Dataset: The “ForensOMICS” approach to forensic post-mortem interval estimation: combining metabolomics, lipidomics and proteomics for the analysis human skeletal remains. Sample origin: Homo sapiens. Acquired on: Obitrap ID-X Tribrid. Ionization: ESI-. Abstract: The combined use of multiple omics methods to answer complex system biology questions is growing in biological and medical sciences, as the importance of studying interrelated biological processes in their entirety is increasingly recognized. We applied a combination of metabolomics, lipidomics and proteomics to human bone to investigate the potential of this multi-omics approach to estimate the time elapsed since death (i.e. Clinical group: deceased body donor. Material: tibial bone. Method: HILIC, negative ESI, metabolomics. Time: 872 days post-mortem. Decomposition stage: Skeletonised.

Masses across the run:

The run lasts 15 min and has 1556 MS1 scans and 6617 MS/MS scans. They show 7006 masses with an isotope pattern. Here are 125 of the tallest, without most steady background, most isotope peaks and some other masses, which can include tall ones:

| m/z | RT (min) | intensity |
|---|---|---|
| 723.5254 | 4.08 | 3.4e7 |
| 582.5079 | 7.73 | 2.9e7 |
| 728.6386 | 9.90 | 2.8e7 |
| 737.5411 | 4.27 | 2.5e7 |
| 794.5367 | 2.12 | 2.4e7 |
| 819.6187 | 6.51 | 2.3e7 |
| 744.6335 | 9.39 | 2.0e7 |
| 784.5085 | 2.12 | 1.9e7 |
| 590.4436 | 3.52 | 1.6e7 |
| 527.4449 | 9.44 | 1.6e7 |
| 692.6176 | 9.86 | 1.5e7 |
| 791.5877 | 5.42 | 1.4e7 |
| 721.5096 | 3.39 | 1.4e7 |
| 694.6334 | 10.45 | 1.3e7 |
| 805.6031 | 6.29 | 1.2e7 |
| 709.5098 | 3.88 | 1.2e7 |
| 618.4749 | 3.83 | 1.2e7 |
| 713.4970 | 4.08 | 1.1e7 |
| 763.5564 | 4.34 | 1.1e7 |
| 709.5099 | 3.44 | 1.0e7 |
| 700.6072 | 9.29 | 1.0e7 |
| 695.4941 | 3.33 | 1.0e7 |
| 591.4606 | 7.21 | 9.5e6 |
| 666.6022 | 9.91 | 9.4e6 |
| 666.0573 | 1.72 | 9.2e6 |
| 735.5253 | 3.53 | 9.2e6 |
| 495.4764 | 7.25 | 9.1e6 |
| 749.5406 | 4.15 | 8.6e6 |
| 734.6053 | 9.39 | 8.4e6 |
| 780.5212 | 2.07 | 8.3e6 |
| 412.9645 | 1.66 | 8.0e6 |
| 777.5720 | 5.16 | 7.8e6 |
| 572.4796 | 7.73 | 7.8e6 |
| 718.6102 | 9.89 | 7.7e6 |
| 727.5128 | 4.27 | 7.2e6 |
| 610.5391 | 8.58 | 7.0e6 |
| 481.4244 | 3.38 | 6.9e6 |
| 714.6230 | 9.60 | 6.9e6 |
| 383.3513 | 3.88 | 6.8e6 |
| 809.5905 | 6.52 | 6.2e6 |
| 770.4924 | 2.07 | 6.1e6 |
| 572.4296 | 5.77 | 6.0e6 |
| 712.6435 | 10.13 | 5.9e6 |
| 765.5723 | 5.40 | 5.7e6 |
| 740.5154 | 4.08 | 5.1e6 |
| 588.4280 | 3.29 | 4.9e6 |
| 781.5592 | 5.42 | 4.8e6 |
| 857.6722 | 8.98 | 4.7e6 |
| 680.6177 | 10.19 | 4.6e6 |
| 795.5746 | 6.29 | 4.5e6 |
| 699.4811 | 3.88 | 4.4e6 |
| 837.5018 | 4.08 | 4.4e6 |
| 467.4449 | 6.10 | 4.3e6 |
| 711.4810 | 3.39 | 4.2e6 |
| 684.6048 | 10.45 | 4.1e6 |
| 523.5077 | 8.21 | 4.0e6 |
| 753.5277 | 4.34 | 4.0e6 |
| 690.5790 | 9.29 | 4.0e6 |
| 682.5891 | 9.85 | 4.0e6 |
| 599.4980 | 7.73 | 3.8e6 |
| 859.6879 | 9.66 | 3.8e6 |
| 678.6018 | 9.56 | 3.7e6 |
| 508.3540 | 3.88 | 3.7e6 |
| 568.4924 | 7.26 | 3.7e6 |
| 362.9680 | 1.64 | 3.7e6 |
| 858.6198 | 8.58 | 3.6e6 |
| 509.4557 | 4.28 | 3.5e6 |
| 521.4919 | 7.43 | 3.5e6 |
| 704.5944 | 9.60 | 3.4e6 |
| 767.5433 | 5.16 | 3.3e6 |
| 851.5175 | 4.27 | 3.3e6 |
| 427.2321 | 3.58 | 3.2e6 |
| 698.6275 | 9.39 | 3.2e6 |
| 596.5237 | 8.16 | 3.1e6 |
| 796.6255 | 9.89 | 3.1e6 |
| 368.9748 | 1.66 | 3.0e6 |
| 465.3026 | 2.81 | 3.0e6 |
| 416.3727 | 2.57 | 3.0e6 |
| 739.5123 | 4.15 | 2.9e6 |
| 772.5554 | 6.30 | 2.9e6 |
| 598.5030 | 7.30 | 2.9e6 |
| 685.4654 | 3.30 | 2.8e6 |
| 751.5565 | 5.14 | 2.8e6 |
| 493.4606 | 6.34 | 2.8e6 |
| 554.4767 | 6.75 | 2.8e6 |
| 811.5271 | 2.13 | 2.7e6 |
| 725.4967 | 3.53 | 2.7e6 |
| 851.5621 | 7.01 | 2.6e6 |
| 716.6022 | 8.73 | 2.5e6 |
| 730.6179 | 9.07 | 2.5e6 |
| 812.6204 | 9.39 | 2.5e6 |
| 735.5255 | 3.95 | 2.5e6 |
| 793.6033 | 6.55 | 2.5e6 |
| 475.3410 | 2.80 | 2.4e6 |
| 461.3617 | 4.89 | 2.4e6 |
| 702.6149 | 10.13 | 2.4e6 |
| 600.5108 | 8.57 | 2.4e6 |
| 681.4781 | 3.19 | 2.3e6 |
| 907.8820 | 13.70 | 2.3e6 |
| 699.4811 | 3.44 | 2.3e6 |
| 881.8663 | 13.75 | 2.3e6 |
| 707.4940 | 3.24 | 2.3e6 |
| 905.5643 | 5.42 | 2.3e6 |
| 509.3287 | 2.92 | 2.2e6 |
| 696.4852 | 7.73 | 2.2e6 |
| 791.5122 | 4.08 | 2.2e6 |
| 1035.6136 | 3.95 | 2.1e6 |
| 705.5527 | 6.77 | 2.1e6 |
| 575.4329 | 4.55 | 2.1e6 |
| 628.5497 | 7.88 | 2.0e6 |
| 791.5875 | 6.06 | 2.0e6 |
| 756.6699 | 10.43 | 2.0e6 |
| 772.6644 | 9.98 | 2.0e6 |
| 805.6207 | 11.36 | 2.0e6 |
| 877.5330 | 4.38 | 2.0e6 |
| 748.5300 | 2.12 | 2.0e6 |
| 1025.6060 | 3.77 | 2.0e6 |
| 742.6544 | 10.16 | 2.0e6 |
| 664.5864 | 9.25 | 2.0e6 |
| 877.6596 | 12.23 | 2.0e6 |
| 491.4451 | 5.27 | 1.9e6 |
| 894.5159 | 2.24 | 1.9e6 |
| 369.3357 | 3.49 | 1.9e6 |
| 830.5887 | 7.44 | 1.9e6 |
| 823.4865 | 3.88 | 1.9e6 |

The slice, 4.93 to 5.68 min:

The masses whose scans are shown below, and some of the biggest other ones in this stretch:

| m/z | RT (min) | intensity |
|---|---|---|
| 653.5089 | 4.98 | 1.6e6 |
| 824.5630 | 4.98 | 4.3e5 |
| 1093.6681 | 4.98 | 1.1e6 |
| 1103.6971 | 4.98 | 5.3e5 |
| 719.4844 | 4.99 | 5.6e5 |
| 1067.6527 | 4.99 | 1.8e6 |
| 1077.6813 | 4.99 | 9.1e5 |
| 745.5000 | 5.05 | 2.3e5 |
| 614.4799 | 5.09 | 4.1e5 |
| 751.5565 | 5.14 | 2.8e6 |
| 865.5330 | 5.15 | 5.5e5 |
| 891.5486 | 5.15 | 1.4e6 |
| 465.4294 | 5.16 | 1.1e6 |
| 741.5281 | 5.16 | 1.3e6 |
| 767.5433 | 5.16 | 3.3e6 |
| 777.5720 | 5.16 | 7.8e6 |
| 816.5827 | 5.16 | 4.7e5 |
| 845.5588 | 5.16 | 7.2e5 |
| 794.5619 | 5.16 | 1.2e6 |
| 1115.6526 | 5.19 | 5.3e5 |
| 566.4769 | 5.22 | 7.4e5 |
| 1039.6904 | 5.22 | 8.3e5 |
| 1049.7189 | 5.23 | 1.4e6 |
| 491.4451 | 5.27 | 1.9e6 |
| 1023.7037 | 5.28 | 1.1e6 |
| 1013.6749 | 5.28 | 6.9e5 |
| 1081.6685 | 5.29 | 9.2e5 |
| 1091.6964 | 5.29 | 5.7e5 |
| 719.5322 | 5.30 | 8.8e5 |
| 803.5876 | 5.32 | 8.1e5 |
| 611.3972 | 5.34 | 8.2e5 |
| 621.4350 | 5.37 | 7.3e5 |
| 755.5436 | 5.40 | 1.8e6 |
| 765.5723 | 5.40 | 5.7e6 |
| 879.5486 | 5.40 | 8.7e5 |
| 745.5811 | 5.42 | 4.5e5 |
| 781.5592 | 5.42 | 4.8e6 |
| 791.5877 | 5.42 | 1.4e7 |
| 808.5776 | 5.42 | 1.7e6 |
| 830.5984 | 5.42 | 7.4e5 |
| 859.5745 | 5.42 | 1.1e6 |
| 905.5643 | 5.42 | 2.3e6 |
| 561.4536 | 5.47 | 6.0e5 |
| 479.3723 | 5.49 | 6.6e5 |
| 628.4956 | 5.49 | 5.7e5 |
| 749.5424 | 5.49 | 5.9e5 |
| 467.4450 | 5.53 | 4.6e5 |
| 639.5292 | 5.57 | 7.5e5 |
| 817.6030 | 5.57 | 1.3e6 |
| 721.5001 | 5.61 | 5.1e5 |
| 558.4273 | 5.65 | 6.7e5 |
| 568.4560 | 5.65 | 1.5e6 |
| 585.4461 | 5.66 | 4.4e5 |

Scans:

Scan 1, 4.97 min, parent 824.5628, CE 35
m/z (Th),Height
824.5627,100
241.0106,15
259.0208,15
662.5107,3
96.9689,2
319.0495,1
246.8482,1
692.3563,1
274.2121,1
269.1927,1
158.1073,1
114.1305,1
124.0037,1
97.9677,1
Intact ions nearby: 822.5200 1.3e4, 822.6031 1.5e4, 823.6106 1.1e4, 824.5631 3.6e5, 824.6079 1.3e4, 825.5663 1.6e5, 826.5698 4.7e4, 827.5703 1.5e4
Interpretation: A weak lead: PI-Cer 36:0;O3, C42H84NO12P, [M-H]-.
Peak assignments: 96.9689: H2O4P-; 241.0106: C6H10O8P-; 259.0208: C6H12O9P-; 662.5107: C36H73NO7P- loss of C6H10O5; 824.5627: C42H83NO12P- (precursor)

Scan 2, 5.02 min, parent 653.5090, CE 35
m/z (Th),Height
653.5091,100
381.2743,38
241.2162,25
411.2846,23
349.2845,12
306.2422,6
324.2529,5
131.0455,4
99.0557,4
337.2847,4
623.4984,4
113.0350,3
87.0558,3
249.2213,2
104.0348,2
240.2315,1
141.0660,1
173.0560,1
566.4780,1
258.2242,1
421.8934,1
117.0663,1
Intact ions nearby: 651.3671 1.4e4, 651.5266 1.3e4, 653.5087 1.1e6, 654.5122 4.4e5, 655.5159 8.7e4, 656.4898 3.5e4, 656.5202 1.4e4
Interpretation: The ion is C37H69N2O7-.
Peak assignments: 87.0558: C3H7N2O-; 99.0557: C4H7N2O-; 104.0348: C3H6NO3-; 113.0350: C4H5N2O2-; 131.0455: C4H7N2O3-; 241.2162: C15H29O2-; 249.2213: C17H29O-; 306.2422: C19H32NO2-; 324.2529: C19H34NO3-; 337.2847: C20H37N2O2-; 349.2845: C21H37N2O2-; 381.2743: C21H37N2O4-; 411.2846: C22H39N2O5-; 623.4984: C36H67N2O6- loss of CH2O; 653.5091: C37H69N2O7- (precursor)

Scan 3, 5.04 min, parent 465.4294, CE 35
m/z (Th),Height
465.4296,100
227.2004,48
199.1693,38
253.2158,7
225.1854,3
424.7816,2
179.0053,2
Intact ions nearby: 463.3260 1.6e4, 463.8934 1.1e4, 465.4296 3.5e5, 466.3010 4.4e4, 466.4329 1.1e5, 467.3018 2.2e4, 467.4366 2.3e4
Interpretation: Ion formula probably C30H57O3-.
Peak assignments: 199.1693: C12H23O2-; 225.1854: C14H25O2-; 227.2004: C14H27O2-; 253.2158: C16H29O2-; 465.4296: C30H57O3- (precursor)
Structure candidates for C30H58O3 [M-H]-, most likely first: [(Z,12R)-12-hydroxyoctadec-9-enyl] dodecanoate, CCCCCCCCCCCC(=O)OCCCCCCCCC=CCC(O)CCCCCC: 0.16; dodecanoyl octadecanoate, CCCCCCCCCCCCCCCCCC(=O)OC(=O)CCCCCCCCCCC: 0.05; tetradecanoyl hexadecanoate, CCCCCCCCCCCCCCCC(=O)OC(=O)CCCCCCCCCCCCC: 0.03; other: 0.76

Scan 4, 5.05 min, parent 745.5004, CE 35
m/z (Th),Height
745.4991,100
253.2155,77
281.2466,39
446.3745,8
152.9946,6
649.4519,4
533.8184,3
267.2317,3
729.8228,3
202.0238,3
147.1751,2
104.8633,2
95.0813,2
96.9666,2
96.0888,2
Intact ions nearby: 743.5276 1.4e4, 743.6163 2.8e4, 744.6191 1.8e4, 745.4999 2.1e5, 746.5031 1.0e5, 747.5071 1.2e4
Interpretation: [M-H]- of PG 16:1_18:1, C40H75O10P (rule-based lipid annotation).
Peak assignments: 152.9946: C3H6O5P-; 253.2155: C16H29O2-; 267.2317: C17H31O2-; 281.2466: C18H33O2-; 745.4991: C40H74O10P- (precursor)

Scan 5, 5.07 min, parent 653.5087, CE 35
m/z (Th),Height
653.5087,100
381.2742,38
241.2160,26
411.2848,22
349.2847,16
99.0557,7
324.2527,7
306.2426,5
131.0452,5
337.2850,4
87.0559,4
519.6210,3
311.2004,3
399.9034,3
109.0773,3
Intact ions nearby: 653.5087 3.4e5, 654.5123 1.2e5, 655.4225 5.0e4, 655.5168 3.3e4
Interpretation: The ion is C37H69N2O7-.
Peak assignments: 87.0559: C3H7N2O-; 99.0557: C4H7N2O-; 109.0773: C6H9N2-; 131.0452: C4H7N2O3-; 241.2160: C15H29O2-; 306.2426: C19H32NO2-; 311.2004: C21H27O2-; 324.2527: C19H34NO3-; 337.2850: C20H37N2O2-; 349.2847: C21H37N2O2-; 381.2742: C21H37N2O4-; 411.2848: C22H39N2O5-; 653.5087: C37H69N2O7- (precursor)

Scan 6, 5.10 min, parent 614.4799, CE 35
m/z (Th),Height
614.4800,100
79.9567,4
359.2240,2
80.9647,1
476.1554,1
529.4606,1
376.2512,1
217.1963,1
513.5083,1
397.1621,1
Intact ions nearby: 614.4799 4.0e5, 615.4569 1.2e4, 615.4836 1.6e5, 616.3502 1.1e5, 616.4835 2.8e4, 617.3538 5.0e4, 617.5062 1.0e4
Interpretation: Ion formula probably C35H68NO5S-.
Peak assignments: 80.9647: HO3S-; 359.2240: C19H35O4S-; 376.2512: C19H38NO4S-; 529.4606: C35H61O3-; 614.4800: C35H68NO5S- (precursor)
Structure candidates for C35H69NO5S [M-H]-, most likely first: CCCCCCCCCCCCCCC=CC(O)C(CS(=O)(=O)O)NC(=O)CCCCCCCCCCCCCCC: 0.10; other: 0.90

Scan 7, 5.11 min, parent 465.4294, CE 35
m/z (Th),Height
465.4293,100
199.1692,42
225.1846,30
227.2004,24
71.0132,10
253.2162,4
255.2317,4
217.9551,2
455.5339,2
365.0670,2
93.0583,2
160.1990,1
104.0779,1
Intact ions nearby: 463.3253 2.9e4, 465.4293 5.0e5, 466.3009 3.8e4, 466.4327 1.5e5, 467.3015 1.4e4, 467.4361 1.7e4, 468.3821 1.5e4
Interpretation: The ion is C30H57O3-.
Peak assignments: 71.0132: C3H3O2-; 199.1692: C12H23O2-; 225.1846: C14H25O2-; 227.2004: C14H27O2-; 253.2162: C16H29O2-; 255.2317: C16H31O2-; 465.4293: C30H57O3- (precursor)

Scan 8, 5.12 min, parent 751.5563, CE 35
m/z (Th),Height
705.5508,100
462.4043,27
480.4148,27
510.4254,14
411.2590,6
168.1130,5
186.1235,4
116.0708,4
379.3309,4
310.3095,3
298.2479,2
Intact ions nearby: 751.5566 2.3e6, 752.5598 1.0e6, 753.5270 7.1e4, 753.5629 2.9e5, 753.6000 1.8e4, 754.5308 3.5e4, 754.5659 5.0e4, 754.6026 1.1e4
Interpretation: Ion formula probably C41H75N4O8-.
Peak assignments: 168.1130: C8H14N3O-; 411.2590: C20H35N4O5-; 462.4043: C28H52N3O2-; 480.4148: C28H54N3O3-; 510.4254: C29H56N3O4-; 705.5508: C40H73N4O6- loss of CH2O2

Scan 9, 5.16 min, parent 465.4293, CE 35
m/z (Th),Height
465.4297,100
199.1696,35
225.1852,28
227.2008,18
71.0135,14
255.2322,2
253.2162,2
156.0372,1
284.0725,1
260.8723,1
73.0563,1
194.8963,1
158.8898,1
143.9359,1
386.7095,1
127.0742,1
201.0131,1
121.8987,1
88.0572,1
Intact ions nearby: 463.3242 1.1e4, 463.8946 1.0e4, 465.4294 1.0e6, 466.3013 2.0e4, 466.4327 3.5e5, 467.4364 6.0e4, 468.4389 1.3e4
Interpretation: The ion is C30H57O3-.
Peak assignments: 71.0135: C3H3O2-; 199.1696: C12H23O2-; 225.1852: C14H25O2-; 227.2008: C14H27O2-; 253.2162: C16H29O2-; 255.2322: C16H31O2-; 465.4297: C30H57O3- (precursor)

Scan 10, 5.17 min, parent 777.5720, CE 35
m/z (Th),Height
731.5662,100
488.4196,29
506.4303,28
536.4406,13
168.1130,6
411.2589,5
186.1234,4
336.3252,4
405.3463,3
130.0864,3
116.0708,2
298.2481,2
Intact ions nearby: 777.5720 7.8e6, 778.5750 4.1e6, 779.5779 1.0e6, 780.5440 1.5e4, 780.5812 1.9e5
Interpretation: Precursor loses CH2O2 to 731.5662. No confident formula. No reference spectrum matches.

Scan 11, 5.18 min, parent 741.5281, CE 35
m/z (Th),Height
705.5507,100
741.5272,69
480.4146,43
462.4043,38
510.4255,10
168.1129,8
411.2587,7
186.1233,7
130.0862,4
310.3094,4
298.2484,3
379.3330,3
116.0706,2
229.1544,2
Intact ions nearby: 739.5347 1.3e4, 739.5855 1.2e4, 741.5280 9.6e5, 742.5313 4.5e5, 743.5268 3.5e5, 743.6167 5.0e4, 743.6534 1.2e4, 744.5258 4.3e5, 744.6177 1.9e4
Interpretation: Precursor loses HCl to 705.5507. No confident formula. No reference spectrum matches.

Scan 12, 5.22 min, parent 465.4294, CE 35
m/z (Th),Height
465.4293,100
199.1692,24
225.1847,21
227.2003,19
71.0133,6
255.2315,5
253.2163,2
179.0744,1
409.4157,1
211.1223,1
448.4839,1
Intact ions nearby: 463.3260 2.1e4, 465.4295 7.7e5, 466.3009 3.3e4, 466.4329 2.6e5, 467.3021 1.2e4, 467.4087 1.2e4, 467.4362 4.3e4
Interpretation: The ion is C30H57O3-.
Peak assignments: 71.0133: C3H3O2-; 199.1692: C12H23O2-; 225.1847: C14H25O2-; 227.2003: C14H27O2-; 253.2163: C16H29O2-; 255.2315: C16H31O2-; 465.4293: C30H57O3- (precursor)

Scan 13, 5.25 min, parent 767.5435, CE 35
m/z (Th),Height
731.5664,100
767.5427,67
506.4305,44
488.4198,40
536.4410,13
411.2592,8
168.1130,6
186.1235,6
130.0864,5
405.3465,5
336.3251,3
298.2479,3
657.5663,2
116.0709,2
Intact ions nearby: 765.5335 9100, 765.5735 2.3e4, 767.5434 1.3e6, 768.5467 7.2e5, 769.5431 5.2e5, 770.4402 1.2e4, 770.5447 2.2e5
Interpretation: Precursor loses HCl to 731.5664. No confident formula. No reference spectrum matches.

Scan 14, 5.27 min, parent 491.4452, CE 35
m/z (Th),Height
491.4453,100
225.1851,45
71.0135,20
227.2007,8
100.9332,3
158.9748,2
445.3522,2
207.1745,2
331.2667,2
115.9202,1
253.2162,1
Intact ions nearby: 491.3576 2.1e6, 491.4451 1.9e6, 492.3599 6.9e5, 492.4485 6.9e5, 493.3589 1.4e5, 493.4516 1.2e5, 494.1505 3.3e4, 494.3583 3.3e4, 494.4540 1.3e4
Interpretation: Ion formula probably C32H59O3-. The spectrum may be mixed.
Peak assignments: 71.0135: C3H3O2-; 207.1745: C14H23O-; 225.1851: C14H25O2-; 227.2007: C14H27O2-; 491.4453: C32H59O3- (precursor)
Structure candidates for C32H60O3 [M-H]-, most likely first: CCCCC=CCCCCCCCC(=O)OCCCCCCCCC=CCC(O)CCCCCC (in silico): 0.10; 14-hydroxytetradecyl (9Z,12Z)-octadeca-9,12-dienoate, CCCCCC=CCC=CCCCCCCCC(=O)OCCCCCCCCCCCCCCO: 0.08; [(Z)-tetradec-9-enoyl] octadecanoate, CCCCC=CCCCCCCCC(=O)OC(=O)CCCCCCCCCCCCCCCCC: 0.05; other: 0.77

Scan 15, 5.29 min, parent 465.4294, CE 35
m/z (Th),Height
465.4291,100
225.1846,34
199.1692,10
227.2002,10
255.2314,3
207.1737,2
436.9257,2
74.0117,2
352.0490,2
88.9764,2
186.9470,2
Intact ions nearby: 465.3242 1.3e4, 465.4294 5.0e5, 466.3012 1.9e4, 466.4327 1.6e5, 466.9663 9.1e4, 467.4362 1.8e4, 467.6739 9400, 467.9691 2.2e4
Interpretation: Ion C30H57O3-, likely [M-H]- of C30H58O3; structure open.
Peak assignments: 199.1692: C12H23O2-; 207.1737: C14H23O-; 225.1846: C14H25O2-; 227.2002: C14H27O2-; 255.2314: C16H31O2-; 465.4291: C30H57O3- (precursor)
Structure candidates for C30H58O3 [M-H]-, most likely first: 16-hydroxyhexadecyl (Z)-tetradec-9-enoate, CCCCC=CCCCCCCCC(=O)OCCCCCCCCCCCCCCCCO: 0.15; [(Z,12R)-12-hydroxyoctadec-9-enyl] dodecanoate, CCCCCCCCCCCC(=O)OCCCCCCCCC=CCC(O)CCCCCC: 0.10; tetradecanoyl hexadecanoate, CCCCCCCCCCCCCCCC(=O)OC(=O)CCCCCCCCCCCCC: 0.04; CCCCCCCCCCCCCCCC(O)C(C=O)C(=O)CCCCCCCCCCC (in silico): 0.04; other: 0.67

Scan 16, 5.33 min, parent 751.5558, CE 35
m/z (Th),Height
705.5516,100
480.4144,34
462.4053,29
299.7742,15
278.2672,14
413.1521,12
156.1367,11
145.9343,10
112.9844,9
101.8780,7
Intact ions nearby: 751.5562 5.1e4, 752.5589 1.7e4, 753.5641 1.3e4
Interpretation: Ion formula probably C41H75N4O8-.
Peak assignments: 480.4144: C28H54N3O3-; 705.5516: C40H73N4O6- loss of CH2O2

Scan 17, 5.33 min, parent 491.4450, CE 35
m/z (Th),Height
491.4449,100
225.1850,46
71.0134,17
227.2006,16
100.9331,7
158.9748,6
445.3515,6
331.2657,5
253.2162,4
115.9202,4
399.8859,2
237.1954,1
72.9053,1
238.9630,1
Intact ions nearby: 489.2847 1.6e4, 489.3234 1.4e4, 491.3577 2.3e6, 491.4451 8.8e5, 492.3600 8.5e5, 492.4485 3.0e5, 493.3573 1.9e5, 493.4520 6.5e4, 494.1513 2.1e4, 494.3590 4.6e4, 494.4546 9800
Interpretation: Ion formula probably C32H59O3-. The spectrum may be mixed.
Peak assignments: 71.0134: C3H3O2-; 225.1850: C14H25O2-; 227.2006: C14H27O2-; 253.2162: C16H29O2-; 491.4449: C32H59O3- (precursor)
Structure candidates for C32H60O3 [M-H]-, most likely first: CCCCC=CCCCCCCCC(=O)OCCCCCCCCC=CCC(O)CCCCCC (in silico): 0.10; 14-hydroxytetradecyl (9Z,12Z)-octadeca-9,12-dienoate, CCCCCC=CCC=CCCCCCCCC(=O)OCCCCCCCCCCCCCCO: 0.08; [(Z)-tetradec-9-enoyl] octadecanoate, CCCCC=CCCCCCCCC(=O)OC(=O)CCCCCCCCCCCCCCCCC: 0.05; other: 0.77

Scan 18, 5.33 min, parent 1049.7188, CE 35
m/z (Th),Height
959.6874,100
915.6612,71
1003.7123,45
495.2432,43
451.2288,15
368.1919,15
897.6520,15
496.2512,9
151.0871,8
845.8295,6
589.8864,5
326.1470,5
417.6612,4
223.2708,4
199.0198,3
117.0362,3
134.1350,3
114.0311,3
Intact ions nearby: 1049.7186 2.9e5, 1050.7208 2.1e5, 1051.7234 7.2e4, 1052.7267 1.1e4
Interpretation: Precursor loses CH2O2 to 1003.7123. No confident formula. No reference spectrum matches.

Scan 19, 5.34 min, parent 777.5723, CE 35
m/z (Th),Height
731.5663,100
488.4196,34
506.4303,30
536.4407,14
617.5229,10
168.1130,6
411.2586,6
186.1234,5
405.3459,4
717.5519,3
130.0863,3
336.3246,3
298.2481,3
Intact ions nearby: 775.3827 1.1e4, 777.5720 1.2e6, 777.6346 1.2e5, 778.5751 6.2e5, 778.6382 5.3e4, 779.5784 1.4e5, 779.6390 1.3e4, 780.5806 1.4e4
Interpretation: Precursor loses CH2O2 to 731.5663. No confident formula. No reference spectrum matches.

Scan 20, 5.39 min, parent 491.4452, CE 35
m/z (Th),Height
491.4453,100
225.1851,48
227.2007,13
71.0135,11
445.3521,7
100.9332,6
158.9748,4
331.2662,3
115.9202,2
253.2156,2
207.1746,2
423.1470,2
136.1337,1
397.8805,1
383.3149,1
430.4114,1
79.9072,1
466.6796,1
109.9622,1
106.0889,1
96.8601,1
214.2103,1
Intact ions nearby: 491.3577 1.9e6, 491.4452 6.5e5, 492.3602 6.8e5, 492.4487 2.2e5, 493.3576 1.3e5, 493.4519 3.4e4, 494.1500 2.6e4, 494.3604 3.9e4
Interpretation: Ion formula probably C32H59O3-. The spectrum may be mixed.
Peak assignments: 71.0135: C3H3O2-; 207.1746: C14H23O-; 225.1851: C14H25O2-; 227.2007: C14H27O2-; 253.2156: C16H29O2-; 491.4453: C32H59O3- (precursor)
Structure candidates for C32H60O3 [M-H]-, most likely first: CCCCC=CCCCCCCCC(=O)OCCCCCCCCC=CCC(O)CCCCCC (in silico): 0.10; 14-hydroxytetradecyl (9Z,12Z)-octadeca-9,12-dienoate, CCCCCC=CCC=CCCCCCCCC(=O)OCCCCCCCCCCCCCCO: 0.08; [(Z)-tetradec-9-enoyl] octadecanoate, CCCCC=CCCCCCCCC(=O)OC(=O)CCCCCCCCCCCCCCCCC: 0.05; other: 0.77

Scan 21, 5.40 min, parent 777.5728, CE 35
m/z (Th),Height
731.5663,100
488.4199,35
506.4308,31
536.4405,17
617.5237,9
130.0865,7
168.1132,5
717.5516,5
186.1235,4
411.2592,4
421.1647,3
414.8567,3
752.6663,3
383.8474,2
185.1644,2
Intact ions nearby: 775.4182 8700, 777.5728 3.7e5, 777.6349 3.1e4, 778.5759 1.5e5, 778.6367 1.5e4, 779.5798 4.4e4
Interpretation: Precursor loses CH2O2 to 731.5663. No confident formula. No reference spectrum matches.

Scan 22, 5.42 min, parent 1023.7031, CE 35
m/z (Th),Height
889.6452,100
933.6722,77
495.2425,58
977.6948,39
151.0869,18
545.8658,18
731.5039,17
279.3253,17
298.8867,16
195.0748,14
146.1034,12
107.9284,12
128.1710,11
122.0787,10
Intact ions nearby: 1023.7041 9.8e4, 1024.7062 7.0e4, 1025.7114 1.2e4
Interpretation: Precursor loses CH2O2 to 977.6948. No confident formula. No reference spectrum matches.

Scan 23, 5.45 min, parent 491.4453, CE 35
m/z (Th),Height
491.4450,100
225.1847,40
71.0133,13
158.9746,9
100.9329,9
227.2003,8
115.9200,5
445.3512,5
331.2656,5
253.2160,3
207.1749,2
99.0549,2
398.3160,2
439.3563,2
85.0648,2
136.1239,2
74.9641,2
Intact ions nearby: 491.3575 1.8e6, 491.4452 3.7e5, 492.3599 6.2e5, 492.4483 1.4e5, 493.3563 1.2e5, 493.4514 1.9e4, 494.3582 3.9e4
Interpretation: Ion formula probably C32H59O3-. The spectrum may be mixed.
Peak assignments: 71.0133: C3H3O2-; 85.0648: C5H9O-; 207.1749: C14H23O-; 225.1847: C14H25O2-; 227.2003: C14H27O2-; 253.2160: C16H29O2-; 491.4450: C32H59O3- (precursor)
Structure candidates for C32H60O3 [M-H]-, most likely first: CCCCC=CCCCCCCCC(=O)OCCCCCCCCC=CCC(O)CCCCCC (in silico): 0.10; 14-hydroxytetradecyl (9Z,12Z)-octadeca-9,12-dienoate, CCCCCC=CCC=CCCCCCCCC(=O)OCCCCCCCCCCCCCCO: 0.08; [(Z)-tetradec-9-enoyl] octadecanoate, CCCCC=CCCCCCCCC(=O)OC(=O)CCCCCCCCCCCCCCCCC: 0.05; other: 0.77

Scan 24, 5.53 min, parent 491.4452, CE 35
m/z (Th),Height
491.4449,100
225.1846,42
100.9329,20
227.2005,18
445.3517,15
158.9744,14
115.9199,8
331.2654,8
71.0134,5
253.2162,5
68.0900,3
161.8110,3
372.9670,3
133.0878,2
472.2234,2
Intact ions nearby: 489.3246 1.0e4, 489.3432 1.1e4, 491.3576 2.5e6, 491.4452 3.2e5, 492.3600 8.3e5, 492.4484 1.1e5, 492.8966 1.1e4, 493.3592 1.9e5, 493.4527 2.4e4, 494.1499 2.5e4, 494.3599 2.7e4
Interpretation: Ion formula probably C32H59O3-. The spectrum may be mixed.
Peak assignments: 71.0134: C3H3O2-; 225.1846: C14H25O2-; 227.2005: C14H27O2-; 253.2162: C16H29O2-; 491.4449: C32H59O3- (precursor)
Structure candidates for C32H60O3 [M-H]-, most likely first: CCCCC=CCCCCCCCC(=O)OCCCCCCCCC=CCC(O)CCCCCC (in silico): 0.10; 14-hydroxytetradecyl (9Z,12Z)-octadeca-9,12-dienoate, CCCCCC=CCC=CCCCCCCCC(=O)OCCCCCCCCCCCCCCO: 0.08; [(Z)-tetradec-9-enoyl] octadecanoate, CCCCC=CCCCCCCCC(=O)OC(=O)CCCCCCCCCCCCCCCCC: 0.05; other: 0.77

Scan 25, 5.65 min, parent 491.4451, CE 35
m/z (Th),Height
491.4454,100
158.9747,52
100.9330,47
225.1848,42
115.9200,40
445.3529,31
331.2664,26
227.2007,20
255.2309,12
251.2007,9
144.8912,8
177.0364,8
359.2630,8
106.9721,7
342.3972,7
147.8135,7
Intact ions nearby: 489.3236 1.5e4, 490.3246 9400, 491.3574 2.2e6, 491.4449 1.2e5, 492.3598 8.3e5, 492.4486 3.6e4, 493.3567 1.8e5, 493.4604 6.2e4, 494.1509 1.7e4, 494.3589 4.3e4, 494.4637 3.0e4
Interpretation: Ion formula probably C32H59O3-. Some main peaks are unassigned, so the spectrum may be mixed. The spectrum may be mixed.

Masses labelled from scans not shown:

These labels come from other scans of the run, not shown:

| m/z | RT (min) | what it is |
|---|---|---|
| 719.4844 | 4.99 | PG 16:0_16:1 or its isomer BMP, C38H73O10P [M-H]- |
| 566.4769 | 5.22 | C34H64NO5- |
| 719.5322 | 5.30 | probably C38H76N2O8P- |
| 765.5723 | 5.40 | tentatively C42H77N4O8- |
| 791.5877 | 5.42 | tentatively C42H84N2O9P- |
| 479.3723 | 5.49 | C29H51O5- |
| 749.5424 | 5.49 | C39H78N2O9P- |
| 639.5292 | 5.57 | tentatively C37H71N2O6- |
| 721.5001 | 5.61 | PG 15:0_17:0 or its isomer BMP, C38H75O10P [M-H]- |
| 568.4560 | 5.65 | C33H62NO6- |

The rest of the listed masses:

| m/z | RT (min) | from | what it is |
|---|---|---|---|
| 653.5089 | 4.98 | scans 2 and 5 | C37H69N2O7- |
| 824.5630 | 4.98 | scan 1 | tentatively PI-Cer 36:0;O3, C42H84NO12P [M-H]- |
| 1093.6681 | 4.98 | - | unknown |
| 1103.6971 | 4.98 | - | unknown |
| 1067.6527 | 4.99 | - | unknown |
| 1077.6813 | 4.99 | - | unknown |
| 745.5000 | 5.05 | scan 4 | PG 16:1_18:1 or its isomer BMP, C40H75O10P [M-H]- |
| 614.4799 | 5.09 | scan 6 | tentatively C35H68NO5S- |
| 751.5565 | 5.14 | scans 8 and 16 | tentatively C41H75N4O8- |
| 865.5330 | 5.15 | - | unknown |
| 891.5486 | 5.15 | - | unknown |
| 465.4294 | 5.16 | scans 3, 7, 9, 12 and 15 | probably C30H58O3 [M-H]- |
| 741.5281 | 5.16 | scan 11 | unknown |
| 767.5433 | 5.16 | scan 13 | unknown |
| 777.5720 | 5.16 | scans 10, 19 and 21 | unknown |
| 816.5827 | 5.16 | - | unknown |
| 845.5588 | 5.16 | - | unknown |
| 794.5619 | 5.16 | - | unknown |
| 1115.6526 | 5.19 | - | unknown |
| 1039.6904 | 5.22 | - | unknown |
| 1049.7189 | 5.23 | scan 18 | unknown |
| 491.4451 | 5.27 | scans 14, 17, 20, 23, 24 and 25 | tentatively C32H59O3- (the spectrum may be mixed) |
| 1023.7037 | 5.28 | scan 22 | unknown |
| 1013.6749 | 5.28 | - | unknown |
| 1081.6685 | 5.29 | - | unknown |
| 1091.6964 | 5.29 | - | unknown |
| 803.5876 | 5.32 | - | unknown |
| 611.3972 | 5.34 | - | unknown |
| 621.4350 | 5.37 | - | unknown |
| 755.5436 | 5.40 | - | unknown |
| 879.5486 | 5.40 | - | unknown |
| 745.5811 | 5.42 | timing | probably [M-H]- of the molecule that gives 791.5877 (tentatively C41H83N2O7P) |
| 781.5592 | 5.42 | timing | probably [M+Cl]- of the molecule that gives 791.5877 (tentatively C41H83N2O7P) |
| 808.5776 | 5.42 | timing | probably [M+NO3]- of the molecule that gives 791.5877 (tentatively C41H83N2O7P) |
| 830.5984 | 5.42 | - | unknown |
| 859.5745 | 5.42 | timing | probably [M+HCOO+HCOONa]- of the molecule that gives 791.5877 (tentatively C41H83N2O7P) |
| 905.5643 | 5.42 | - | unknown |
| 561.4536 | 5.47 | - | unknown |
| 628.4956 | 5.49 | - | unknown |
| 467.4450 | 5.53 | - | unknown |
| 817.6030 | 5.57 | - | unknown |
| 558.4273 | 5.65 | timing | probably [M+Cl]- of the molecule that gives 568.4560 (C32H61NO4) |
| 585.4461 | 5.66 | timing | probably [M+NO3]- of the molecule that gives 568.4560 (C32H61NO4) |

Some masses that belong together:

- At 5.42 min, 5 masses probably come from one molecule, C41H83N2O7P: 791.5877 [M+HCOO]-, 745.5811 [M-H]-, 781.5592 [M+Cl]-, 808.5776 [M+NO3]- and 859.5745 [M+HCOO+HCOONa]-.
- At 5.65 min, 3 masses probably come from one molecule, C32H61NO4: 568.4560 [M+HCOO]-, 558.4273 [M+Cl]- and 585.4461 [M+NO3]-.